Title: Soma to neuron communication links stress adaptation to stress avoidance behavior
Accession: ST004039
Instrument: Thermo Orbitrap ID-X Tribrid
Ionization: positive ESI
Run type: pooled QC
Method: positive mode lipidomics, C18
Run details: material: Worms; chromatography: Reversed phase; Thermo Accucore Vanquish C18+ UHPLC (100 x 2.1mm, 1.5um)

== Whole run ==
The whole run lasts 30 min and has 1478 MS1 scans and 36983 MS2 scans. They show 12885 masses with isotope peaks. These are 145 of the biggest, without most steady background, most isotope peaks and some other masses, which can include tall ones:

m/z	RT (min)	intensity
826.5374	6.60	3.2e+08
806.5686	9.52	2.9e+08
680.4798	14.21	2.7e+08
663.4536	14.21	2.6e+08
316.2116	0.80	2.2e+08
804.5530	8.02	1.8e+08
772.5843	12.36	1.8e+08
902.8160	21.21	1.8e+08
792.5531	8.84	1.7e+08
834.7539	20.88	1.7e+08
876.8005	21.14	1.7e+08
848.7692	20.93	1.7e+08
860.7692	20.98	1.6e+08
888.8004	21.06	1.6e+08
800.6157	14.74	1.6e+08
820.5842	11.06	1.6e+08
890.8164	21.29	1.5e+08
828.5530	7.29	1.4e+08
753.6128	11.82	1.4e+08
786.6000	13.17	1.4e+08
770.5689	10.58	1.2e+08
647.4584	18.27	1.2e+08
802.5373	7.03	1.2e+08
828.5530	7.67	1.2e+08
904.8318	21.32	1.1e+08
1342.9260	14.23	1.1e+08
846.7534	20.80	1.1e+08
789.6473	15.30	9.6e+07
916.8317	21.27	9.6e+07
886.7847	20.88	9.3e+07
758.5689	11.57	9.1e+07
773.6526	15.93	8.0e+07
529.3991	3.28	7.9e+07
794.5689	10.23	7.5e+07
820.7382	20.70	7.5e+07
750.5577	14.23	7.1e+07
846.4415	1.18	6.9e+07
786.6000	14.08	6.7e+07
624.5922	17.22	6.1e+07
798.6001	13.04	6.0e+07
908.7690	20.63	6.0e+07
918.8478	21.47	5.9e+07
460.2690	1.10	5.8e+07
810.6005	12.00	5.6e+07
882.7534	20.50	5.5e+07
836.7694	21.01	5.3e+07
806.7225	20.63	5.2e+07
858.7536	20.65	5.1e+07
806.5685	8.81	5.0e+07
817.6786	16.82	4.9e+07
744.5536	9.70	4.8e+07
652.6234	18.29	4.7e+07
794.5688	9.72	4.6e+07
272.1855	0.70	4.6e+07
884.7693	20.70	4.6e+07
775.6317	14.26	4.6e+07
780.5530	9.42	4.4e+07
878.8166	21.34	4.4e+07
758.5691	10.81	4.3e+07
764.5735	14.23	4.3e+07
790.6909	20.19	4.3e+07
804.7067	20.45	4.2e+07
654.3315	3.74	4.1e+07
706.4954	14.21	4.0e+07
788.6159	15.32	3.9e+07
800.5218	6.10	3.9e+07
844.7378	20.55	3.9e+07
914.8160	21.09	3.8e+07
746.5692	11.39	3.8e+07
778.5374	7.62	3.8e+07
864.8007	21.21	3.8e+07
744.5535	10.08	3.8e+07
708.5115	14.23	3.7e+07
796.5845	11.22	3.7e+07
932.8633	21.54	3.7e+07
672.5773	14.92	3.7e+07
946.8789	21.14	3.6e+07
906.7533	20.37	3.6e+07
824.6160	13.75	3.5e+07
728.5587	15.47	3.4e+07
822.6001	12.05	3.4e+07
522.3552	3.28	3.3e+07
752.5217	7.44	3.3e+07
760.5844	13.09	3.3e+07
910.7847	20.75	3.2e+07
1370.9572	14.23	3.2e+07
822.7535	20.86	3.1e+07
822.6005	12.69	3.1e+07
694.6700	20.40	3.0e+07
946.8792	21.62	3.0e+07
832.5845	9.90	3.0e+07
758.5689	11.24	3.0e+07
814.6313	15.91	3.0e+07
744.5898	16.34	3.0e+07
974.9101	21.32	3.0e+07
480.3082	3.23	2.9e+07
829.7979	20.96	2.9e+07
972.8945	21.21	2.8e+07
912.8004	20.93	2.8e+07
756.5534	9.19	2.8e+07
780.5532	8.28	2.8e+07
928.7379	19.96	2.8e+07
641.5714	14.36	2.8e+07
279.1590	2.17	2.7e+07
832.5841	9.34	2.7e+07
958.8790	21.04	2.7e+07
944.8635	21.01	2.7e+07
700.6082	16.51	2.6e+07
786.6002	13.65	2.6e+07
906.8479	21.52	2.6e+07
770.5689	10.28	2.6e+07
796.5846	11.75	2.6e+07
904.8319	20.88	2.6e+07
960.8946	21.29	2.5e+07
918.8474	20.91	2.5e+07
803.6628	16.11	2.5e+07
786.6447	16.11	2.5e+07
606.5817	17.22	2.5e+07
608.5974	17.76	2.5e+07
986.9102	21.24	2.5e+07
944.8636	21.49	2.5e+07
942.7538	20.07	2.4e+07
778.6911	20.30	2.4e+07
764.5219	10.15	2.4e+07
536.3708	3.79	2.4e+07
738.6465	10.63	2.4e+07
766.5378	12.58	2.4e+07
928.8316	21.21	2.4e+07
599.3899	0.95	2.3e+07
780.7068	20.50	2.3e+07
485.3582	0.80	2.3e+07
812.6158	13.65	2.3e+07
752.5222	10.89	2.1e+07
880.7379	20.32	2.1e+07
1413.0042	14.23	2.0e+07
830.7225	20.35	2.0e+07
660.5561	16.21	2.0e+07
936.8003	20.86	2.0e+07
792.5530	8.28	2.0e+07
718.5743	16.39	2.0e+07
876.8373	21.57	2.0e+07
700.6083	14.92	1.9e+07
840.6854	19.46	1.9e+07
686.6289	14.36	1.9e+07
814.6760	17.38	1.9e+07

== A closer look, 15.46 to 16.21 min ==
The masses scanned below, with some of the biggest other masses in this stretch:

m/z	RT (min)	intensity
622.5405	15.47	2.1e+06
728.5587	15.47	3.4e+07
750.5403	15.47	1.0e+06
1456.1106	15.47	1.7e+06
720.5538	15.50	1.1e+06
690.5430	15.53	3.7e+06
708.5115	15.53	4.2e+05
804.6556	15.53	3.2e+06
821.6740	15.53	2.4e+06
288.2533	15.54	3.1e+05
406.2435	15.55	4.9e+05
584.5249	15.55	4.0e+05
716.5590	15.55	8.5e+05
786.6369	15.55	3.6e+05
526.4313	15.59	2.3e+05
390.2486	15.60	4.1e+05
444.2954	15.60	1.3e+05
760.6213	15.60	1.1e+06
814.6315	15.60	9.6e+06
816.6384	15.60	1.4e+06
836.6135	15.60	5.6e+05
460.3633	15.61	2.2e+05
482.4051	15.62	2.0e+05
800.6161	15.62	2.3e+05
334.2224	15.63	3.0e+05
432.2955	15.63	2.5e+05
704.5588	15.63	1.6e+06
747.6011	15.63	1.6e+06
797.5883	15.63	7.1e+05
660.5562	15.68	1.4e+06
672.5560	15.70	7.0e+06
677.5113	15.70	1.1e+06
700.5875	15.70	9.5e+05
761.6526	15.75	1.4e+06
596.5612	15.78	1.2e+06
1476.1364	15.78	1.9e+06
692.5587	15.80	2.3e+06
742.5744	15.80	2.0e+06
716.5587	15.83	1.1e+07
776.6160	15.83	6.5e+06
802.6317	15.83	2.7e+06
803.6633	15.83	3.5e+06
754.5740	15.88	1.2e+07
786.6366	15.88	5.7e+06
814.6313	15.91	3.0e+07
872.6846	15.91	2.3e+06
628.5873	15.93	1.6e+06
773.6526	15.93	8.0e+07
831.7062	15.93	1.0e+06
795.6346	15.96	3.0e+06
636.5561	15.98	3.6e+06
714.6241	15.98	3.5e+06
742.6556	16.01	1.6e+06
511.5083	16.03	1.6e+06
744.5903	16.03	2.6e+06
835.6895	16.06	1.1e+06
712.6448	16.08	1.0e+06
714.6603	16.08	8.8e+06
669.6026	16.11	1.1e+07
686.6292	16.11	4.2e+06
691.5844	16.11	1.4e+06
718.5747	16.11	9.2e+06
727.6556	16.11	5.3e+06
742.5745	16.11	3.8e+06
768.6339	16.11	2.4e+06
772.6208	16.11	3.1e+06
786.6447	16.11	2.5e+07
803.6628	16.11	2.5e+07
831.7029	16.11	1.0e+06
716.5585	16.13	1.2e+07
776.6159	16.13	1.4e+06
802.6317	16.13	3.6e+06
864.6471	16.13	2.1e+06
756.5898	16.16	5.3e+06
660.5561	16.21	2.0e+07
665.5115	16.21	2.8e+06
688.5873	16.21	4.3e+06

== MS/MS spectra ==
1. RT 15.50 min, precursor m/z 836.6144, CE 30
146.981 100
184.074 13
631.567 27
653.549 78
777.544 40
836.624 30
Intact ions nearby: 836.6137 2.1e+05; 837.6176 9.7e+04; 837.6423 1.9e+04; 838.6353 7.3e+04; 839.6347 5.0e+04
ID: [M+Na]+ of PC 38:2, C46H88NO8P. This ion alone may not settle the call.
Peaks:
  146.981 C2H5NaO4P+
  631.567 C44H73NO+•
  653.549 C43H73O4+

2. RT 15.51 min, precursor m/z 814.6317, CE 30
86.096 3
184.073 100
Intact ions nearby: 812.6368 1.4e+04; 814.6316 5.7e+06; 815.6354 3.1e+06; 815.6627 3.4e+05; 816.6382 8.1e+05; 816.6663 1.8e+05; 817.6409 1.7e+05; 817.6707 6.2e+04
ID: Ion C46H89NO8P+, likely [M+H]+ of C46H88NO8P; structure open. Class: Glycerophospholipids.
Peaks:
  184.073 C5H15NO4P+

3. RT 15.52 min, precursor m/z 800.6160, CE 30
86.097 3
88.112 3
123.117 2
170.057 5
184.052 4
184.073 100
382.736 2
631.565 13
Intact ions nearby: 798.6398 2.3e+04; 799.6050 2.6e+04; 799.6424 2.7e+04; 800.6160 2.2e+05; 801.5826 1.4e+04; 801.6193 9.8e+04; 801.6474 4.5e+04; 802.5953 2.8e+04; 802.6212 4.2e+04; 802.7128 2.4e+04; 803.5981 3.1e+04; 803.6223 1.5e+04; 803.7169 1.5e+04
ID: Composition C45H87NO8P+; not identified further. Class: Glycerophospholipids.
Peaks:
  170.057 C4H13NO4P+
  184.073 C5H15NO4P+
  631.565 C41H75O4+

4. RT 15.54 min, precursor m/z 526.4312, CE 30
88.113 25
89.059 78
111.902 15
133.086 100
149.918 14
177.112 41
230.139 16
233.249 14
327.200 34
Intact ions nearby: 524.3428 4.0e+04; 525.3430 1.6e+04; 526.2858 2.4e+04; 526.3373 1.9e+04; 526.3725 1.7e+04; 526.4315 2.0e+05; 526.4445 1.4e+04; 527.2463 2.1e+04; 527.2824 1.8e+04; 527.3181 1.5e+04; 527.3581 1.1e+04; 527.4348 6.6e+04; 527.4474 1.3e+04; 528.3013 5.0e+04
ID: Composition C27H60NO8+; not identified further. Class: Organooxygen compounds.
Peaks:
  327.200 C14H31O8+

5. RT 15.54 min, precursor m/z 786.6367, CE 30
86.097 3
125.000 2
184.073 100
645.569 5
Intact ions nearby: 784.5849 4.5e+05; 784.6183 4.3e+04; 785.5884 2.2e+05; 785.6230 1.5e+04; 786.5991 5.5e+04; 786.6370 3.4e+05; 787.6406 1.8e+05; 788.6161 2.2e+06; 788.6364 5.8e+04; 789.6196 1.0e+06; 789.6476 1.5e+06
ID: Composition C45H89NO7P+; not identified further. Class: Glycerophospholipids.
Peaks:
  184.073 C5H15NO4P+

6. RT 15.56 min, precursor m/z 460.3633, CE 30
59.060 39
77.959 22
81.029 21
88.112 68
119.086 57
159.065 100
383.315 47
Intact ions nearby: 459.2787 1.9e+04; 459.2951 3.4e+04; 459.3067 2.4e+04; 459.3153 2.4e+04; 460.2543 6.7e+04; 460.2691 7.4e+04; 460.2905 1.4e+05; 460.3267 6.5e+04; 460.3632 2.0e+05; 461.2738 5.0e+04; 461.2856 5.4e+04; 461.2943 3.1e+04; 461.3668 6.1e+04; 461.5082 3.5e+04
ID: Composition C25H50NO6+; not identified further.
Peaks:
  119.086 C9H11+
  159.065 C7H11O4+
  383.315 C23H43O4+ (C2H7NO2 lost)

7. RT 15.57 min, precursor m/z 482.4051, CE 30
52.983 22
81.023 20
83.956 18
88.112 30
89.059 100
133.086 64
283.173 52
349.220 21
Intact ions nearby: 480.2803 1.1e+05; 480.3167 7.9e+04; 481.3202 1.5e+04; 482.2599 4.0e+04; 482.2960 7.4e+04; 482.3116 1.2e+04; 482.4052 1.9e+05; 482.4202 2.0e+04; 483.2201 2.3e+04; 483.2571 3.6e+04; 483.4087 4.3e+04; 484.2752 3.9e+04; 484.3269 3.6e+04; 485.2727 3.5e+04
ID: Composition C25H56NO7+; not identified further. Class: Organooxygen compounds.

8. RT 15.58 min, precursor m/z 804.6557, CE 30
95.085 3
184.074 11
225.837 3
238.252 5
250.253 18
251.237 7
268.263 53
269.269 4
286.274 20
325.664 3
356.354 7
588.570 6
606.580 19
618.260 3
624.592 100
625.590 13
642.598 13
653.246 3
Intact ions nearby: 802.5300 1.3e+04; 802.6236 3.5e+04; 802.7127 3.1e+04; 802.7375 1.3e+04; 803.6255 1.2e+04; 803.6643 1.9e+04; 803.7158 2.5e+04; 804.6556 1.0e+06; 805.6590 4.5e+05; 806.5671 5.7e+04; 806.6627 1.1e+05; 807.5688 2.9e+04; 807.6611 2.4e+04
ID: [M+H]+ of HexCer 39:0;O4, C45H89NO10.
Peaks:
  238.252 C16H32N+
  250.253 C17H32N+
  251.237 C17H31O+
  268.263 C17H34NO+
  286.274 C17H36NO2+
  606.580 C39H76NO3+
  624.592 C39H78NO4+
  625.590 C43H77O2+

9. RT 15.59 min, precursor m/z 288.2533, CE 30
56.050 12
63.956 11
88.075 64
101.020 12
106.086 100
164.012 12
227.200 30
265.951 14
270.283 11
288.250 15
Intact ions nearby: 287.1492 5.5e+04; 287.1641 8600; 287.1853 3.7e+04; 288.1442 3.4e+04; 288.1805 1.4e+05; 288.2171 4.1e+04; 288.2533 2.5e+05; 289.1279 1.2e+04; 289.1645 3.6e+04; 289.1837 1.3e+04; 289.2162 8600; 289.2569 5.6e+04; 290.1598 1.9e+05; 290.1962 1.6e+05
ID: Lauryl diethanolamide, CCCCCCCCCCCC(=O)N(CCO)CCO or a close isomer (C16H33NO3, [M+H]+). Class: Fatty Acyls.
Peaks:
  56.050 C3H6N+
  88.075 C4H10NO+
  106.086 C4H12NO2+
  227.200 C14H27O2+ (C2H7NO lost)
  288.250 C16H34NO3+ (precursor)
Candidates for C16H33NO3 [M+H]+, with the chance of each:
  Lauryl diethanolamide, CCCCCCCCCCCC(=O)N(CCO)CCO: 15%
  other: 85%

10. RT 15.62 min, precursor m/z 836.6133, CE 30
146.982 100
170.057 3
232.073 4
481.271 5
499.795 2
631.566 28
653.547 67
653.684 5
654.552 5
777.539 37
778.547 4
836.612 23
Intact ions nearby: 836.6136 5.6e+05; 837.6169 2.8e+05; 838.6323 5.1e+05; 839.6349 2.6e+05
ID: [M+Na]+ of PC 38:2, C46H88NO8P. This ion alone may not settle the call.
Peaks:
  146.982 C2H5NaO4P+
  631.566 C41H75O4+
  777.539 C43H79NaO8P+ (C3H9N lost)
  836.612 C46H88NNaO8P+ (precursor)

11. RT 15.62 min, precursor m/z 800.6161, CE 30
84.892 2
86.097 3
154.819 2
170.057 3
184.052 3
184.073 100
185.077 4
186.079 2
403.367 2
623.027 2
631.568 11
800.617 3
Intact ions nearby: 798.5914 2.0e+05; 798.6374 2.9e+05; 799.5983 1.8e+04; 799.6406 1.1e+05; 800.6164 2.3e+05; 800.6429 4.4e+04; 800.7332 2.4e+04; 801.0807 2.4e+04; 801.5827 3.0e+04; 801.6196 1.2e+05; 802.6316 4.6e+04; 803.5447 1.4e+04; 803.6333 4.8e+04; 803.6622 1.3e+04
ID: Composition C45H87NO8P+; not identified further. Class: Glycerophospholipids.
Peaks:
  184.073 C5H15NO4P+
  631.568 C44H73NO+•
  800.617 C45H87NO8P+ (precursor)

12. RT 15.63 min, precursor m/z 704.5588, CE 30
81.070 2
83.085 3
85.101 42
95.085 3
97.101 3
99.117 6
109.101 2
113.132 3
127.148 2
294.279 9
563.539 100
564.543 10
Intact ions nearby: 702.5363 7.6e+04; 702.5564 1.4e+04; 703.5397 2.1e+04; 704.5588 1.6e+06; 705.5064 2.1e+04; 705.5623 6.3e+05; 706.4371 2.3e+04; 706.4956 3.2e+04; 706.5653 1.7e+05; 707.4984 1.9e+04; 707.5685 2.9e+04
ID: Composition C39H79NO7P+; not identified further. Class: Glycerophospholipids.
Peaks:
  85.101 C6H13+
  99.117 C7H15+
  294.279 C19H36NO+
  563.539 C37H71O3+

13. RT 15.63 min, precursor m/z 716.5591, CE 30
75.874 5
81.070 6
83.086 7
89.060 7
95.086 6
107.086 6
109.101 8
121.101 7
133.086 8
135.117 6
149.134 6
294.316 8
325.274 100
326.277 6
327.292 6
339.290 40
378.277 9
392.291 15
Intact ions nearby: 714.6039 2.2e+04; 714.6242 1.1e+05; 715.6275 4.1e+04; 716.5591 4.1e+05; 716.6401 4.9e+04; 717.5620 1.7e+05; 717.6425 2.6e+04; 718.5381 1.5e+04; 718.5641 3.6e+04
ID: Composition C40H79NO7P+; not identified further. Class: Glycerophospholipids.
Peaks:
  81.070 C6H9+
  83.086 C6H11+
  95.086 C7H11+
  107.086 C8H11+
  109.101 C8H13+
  121.101 C9H13+
  135.117 C10H15+
  294.316 C20H40N+
  325.274 C20H37O3+
  339.290 C21H39O3+
  378.277 C19H41NO4P+
  392.291 C20H43NO4P+

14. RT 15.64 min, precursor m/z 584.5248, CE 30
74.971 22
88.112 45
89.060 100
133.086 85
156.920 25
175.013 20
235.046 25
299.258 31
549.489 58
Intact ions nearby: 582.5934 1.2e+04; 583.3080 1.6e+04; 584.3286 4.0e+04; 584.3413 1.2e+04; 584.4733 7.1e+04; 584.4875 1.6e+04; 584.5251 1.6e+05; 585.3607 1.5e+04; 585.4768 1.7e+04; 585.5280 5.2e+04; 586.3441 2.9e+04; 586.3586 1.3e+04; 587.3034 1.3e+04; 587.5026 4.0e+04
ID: Composition C35H70NO5+; not identified further. Class: Glycerolipids.
Peaks:
  299.258 C18H35O3+

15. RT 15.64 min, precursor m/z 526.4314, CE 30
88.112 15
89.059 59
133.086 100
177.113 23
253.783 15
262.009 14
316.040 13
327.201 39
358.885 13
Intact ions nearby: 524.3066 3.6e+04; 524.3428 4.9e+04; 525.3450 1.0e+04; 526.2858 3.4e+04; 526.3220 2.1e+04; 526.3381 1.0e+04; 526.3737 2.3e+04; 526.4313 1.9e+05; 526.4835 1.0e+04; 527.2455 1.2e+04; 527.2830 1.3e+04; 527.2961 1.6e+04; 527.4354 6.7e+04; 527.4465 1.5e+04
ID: Ion C27H60NO8+, likely [M+NH4]+ of C27H56O8; structure open. Class: Organooxygen compounds.
Peaks:
  327.201 C14H31O8+
Candidates for C27H56O8 [M+NH4]+, with the chance of each:
  CCCCCCCCCCCCCOCCOCCOCCOCCOCCOCCOCCO: 19%
  CCCCCCCCCCCC(C)OCCOCCOCCOCCOCCOCCOCCO (in silico): 10%
  other: 71%

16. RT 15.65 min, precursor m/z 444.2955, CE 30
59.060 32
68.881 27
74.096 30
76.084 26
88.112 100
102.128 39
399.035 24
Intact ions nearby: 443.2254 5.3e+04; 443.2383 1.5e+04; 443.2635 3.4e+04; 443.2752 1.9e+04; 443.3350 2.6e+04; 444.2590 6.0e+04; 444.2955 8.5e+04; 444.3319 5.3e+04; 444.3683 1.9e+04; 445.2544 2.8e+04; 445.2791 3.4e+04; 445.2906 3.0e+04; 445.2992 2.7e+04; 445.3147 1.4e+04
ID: By mass alone: 102.128 C6H16N+, 88.112 C5H14N+, 74.096 C4H12N+, 59.060 C2H7N2+. The spectrum may be mixed.

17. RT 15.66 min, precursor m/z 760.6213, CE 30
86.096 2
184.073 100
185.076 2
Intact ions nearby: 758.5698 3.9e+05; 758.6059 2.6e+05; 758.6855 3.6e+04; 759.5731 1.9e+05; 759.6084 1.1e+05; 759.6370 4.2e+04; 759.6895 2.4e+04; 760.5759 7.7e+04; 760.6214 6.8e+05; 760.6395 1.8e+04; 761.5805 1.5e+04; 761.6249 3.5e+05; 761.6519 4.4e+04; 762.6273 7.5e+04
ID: ether phosphatidylcholine; PC O-35:1; C43H86NO7P; [M+H]+.
Peaks:
  184.073 C5H15NO4P+

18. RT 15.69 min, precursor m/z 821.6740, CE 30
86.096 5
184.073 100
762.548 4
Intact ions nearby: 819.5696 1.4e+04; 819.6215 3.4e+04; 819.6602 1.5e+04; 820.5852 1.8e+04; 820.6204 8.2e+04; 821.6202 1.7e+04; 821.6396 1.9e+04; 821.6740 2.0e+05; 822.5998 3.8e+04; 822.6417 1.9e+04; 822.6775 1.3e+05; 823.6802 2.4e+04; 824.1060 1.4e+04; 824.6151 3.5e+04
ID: Ion C45H94N2O8P+, likely [M+NH4]+ of C45H90NO8P; structure open. Class: Glycerophospholipids.
Peaks:
  86.096 C5H12N+
  184.073 C5H15NO4P+

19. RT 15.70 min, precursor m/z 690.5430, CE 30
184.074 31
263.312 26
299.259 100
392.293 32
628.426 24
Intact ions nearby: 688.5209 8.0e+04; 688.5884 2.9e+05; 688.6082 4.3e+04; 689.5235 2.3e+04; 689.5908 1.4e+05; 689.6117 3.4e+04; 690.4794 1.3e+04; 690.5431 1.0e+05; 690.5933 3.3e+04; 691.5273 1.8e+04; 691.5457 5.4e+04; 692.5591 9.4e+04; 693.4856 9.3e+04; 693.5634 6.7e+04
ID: Composition C38H77NO7P+; not identified further.

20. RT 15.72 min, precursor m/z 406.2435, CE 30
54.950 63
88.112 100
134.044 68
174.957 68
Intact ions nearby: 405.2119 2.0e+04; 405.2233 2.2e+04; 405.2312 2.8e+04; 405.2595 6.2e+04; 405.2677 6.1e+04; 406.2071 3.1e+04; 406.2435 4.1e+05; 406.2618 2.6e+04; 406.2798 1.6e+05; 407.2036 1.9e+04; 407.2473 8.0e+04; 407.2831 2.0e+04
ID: Tentative composition C19H36NO8+. This scan alone may not settle the call.
Peaks:
  88.112 C5H14N+
  134.044 C4H8NO4+

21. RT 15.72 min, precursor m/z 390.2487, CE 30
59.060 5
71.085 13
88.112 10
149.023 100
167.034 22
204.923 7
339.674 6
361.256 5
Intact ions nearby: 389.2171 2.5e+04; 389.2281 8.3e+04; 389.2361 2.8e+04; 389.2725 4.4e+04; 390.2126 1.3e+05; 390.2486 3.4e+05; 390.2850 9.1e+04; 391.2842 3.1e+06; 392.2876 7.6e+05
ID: Tentative composition C19H36NO7+. This ion alone may not settle the call.
Peaks:
  71.085 C5H11+
  88.112 C5H14N+
  149.023 C8H5O3+
  167.034 C8H7O4+

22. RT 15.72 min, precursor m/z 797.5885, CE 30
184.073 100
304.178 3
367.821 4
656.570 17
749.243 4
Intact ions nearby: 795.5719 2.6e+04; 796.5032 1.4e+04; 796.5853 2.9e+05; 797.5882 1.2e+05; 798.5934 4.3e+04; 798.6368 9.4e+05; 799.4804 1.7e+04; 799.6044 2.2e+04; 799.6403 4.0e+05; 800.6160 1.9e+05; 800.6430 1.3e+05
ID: Composition C45H83NO8P+; not identified further. Class: Glycerophospholipids. The selected precursor is its M+1 isotope peak.

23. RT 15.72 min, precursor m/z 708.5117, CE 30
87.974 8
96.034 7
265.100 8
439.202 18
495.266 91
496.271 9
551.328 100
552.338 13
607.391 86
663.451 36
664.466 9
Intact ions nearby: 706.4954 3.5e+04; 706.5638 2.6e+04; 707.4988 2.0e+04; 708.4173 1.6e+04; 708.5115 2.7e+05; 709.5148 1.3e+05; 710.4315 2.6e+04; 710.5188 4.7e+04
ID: Tentative formulas, best first: C44H71NO4P+, score 0.24.

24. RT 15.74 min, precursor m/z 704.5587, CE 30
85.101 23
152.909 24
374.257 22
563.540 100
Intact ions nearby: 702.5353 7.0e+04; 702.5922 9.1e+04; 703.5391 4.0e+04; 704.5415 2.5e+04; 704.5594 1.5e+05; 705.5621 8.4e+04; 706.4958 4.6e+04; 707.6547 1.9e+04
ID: Tentative composition C39H79NO7P+.

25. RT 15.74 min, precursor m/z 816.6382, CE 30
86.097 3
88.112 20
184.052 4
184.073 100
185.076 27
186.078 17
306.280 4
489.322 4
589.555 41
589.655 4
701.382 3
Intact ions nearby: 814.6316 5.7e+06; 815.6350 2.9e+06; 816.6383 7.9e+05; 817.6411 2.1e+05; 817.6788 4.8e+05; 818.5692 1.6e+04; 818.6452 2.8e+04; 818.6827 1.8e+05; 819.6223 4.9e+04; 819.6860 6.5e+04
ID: A weak lead: PC 38:2, C46H88NO8P, [M+H]+. The selected precursor is its M+2 isotope peak.

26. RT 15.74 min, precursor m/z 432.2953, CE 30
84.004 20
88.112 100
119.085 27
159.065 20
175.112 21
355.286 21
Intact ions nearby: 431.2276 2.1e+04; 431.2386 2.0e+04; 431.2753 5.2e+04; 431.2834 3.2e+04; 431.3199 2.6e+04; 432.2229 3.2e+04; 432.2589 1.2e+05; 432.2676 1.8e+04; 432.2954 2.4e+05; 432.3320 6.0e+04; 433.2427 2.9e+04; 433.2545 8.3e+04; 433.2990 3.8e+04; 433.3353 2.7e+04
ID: Tentative composition C22H42NO7+. This scan alone may not settle the call. The spectrum may be mixed.
Peaks:
  88.112 C5H14N+
  119.085 C9H11+
  159.065 C7H11O4+
  175.112 C12H15O+

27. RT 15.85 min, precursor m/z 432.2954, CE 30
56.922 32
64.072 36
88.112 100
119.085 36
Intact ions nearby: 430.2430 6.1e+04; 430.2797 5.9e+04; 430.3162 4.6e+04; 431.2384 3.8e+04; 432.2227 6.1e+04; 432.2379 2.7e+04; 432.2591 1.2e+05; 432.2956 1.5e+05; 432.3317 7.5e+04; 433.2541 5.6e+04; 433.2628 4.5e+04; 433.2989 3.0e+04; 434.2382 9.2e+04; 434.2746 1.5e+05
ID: Tentative composition C22H42NO7+. This scan alone may not settle the call. The spectrum may be mixed.
Peaks:
  88.112 C5H14N+
  119.085 C9H11+

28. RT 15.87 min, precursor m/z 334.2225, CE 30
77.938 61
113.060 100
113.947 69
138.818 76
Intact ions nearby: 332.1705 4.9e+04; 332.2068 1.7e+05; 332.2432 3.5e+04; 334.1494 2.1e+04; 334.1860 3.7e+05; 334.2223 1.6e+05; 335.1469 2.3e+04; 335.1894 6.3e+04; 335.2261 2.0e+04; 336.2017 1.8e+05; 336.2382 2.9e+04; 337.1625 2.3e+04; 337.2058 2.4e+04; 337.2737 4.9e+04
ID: Composition C16H32NO6+; not identified further. This scan alone may not settle the call. Much of the strong signal is not assigned to this ion. The spectrum may be mixed.

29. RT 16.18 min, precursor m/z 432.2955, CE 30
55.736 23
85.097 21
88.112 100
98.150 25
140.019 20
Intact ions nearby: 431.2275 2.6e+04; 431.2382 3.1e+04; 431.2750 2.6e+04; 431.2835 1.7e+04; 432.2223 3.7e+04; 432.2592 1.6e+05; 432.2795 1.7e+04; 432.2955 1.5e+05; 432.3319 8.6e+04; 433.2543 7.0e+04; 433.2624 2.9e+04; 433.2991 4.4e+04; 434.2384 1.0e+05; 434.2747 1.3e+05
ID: Tentative composition C22H42NO7+. This scan alone may not settle the call. The spectrum may be mixed.
Peaks:
  88.112 C5H14N+
  140.019 C2H6NO6+

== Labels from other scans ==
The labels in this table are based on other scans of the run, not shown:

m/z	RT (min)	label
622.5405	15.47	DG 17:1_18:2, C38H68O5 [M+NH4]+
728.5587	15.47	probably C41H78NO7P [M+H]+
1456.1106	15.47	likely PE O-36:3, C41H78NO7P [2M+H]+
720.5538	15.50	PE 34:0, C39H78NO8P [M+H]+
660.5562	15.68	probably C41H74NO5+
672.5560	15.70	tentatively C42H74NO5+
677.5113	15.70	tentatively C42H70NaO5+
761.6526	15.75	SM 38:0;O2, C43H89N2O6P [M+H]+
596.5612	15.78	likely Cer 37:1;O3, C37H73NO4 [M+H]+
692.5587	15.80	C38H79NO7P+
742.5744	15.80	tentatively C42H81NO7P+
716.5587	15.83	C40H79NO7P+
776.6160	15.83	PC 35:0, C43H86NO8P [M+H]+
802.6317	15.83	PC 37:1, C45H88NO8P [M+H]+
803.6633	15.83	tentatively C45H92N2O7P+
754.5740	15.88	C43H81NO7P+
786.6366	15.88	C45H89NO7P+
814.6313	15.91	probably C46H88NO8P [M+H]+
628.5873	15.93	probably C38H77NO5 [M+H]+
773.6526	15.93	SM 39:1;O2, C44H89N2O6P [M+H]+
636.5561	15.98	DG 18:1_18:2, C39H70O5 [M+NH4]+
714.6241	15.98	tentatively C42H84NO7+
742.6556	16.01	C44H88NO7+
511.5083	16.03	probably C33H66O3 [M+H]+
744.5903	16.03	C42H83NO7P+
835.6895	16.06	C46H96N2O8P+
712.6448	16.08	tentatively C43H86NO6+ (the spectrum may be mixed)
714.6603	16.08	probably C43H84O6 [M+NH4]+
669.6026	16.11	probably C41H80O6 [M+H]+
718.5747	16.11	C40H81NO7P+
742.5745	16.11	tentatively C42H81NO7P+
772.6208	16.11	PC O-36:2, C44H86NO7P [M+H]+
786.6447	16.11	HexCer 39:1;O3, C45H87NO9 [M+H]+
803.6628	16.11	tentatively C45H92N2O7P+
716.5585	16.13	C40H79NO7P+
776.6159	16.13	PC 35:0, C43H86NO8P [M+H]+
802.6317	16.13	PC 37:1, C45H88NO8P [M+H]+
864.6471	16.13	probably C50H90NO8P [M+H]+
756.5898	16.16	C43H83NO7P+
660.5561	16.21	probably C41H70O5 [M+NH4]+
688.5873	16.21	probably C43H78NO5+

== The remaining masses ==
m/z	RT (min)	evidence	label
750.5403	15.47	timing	probably [M+Na]+ of the molecule that gives 728.5587 (C41H78NO7P)
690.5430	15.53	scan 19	probably C38H77NO7P+
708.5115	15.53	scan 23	unassigned
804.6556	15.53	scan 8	HexCer 39:0;O4, C45H89NO10 [M+H]+
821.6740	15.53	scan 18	probably C45H90NO8P [M+NH4]+
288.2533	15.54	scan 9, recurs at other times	Lauryl diethanolamide or an isomer, C16H33NO3 [M+H]+, usually a lab contaminant (perhaps background, or a peak's tail)
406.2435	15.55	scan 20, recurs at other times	tentatively C19H36NO8+ (perhaps background, or a peak's tail)
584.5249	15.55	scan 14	C35H70NO5+
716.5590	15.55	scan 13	C40H79NO7P+
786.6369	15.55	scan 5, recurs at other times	C45H89NO7P+ (perhaps background, or a peak's tail)
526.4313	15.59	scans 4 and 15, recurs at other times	probably C27H56O8 [M+NH4]+ (perhaps background, or a peak's tail)
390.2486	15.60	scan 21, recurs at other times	tentatively C19H36NO7+ (perhaps background, or a peak's tail)
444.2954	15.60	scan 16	unassigned
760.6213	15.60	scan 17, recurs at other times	PC O-35:1, C43H86NO7P [M+H]+ (perhaps background, or a peak's tail)
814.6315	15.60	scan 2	probably C46H88NO8P [M+H]+
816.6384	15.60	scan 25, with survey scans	probably an isotope peak of 814.6315
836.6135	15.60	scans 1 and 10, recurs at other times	likely PC 38:2, C46H88NO8P [M+Na]+ (perhaps background, or a peak's tail)
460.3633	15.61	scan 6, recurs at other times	C25H50NO6+ (perhaps background, or a peak's tail)
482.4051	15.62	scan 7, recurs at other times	C25H56NO7+ (perhaps background, or a peak's tail)
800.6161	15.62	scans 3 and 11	C45H87NO8P+
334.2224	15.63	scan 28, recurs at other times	probably C16H32NO6+ (the spectrum may be mixed) (perhaps background, or a peak's tail)
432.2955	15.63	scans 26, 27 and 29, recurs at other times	tentatively C22H42NO7+ (the spectrum may be mixed) (perhaps background, or a peak's tail)
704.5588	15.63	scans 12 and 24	C39H79NO7P+
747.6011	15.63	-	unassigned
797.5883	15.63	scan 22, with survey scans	probably an isotope peak of 796.5849
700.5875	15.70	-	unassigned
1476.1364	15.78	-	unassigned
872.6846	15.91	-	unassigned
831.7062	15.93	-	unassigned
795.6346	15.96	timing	probably [M+Na]+ of the molecule that gives 773.6526 (SM 39:1;O2)
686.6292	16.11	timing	probably [M+NH4]+ of the molecule that gives 669.6026 (C41H80O6)
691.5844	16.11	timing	probably [M+Na]+ of the molecule that gives 669.6026 (C41H80O6)
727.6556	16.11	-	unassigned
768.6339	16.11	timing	probably [M+H-H2O]+ of the molecule that gives 786.6447 (HexCer 39:1;O3)
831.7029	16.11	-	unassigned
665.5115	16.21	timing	probably [M+Na]+ of the molecule that gives 660.5561 (C41H70O5)

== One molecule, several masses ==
- At 15.47 min, 2 masses probably come from one molecule, C41H78NO7P: 728.5587 [M+H]+ and 750.5403 [M+Na]+.
- At 15.93 min, 2 masses probably come from one molecule, SM 39:1;O2 (C44H89N2O6P): 773.6526 [M+H]+ and 795.6346 [M+Na]+.
- At 16.11 min, 2 masses probably come from one molecule, HexCer 39:1;O3 (C45H87NO9): 786.6447 [M+H]+ and 768.6339 [M+H-H2O]+.
- At 16.11 min, 3 masses probably come from one molecule, C41H80O6: 669.6026 [M+H]+, 691.5844 [M+Na]+ and 686.6292 [M+NH4]+.
- At 16.21 min, 2 masses probably come from one molecule, C41H70O5: 660.5561 [M+NH4]+ and 665.5115 [M+Na]+.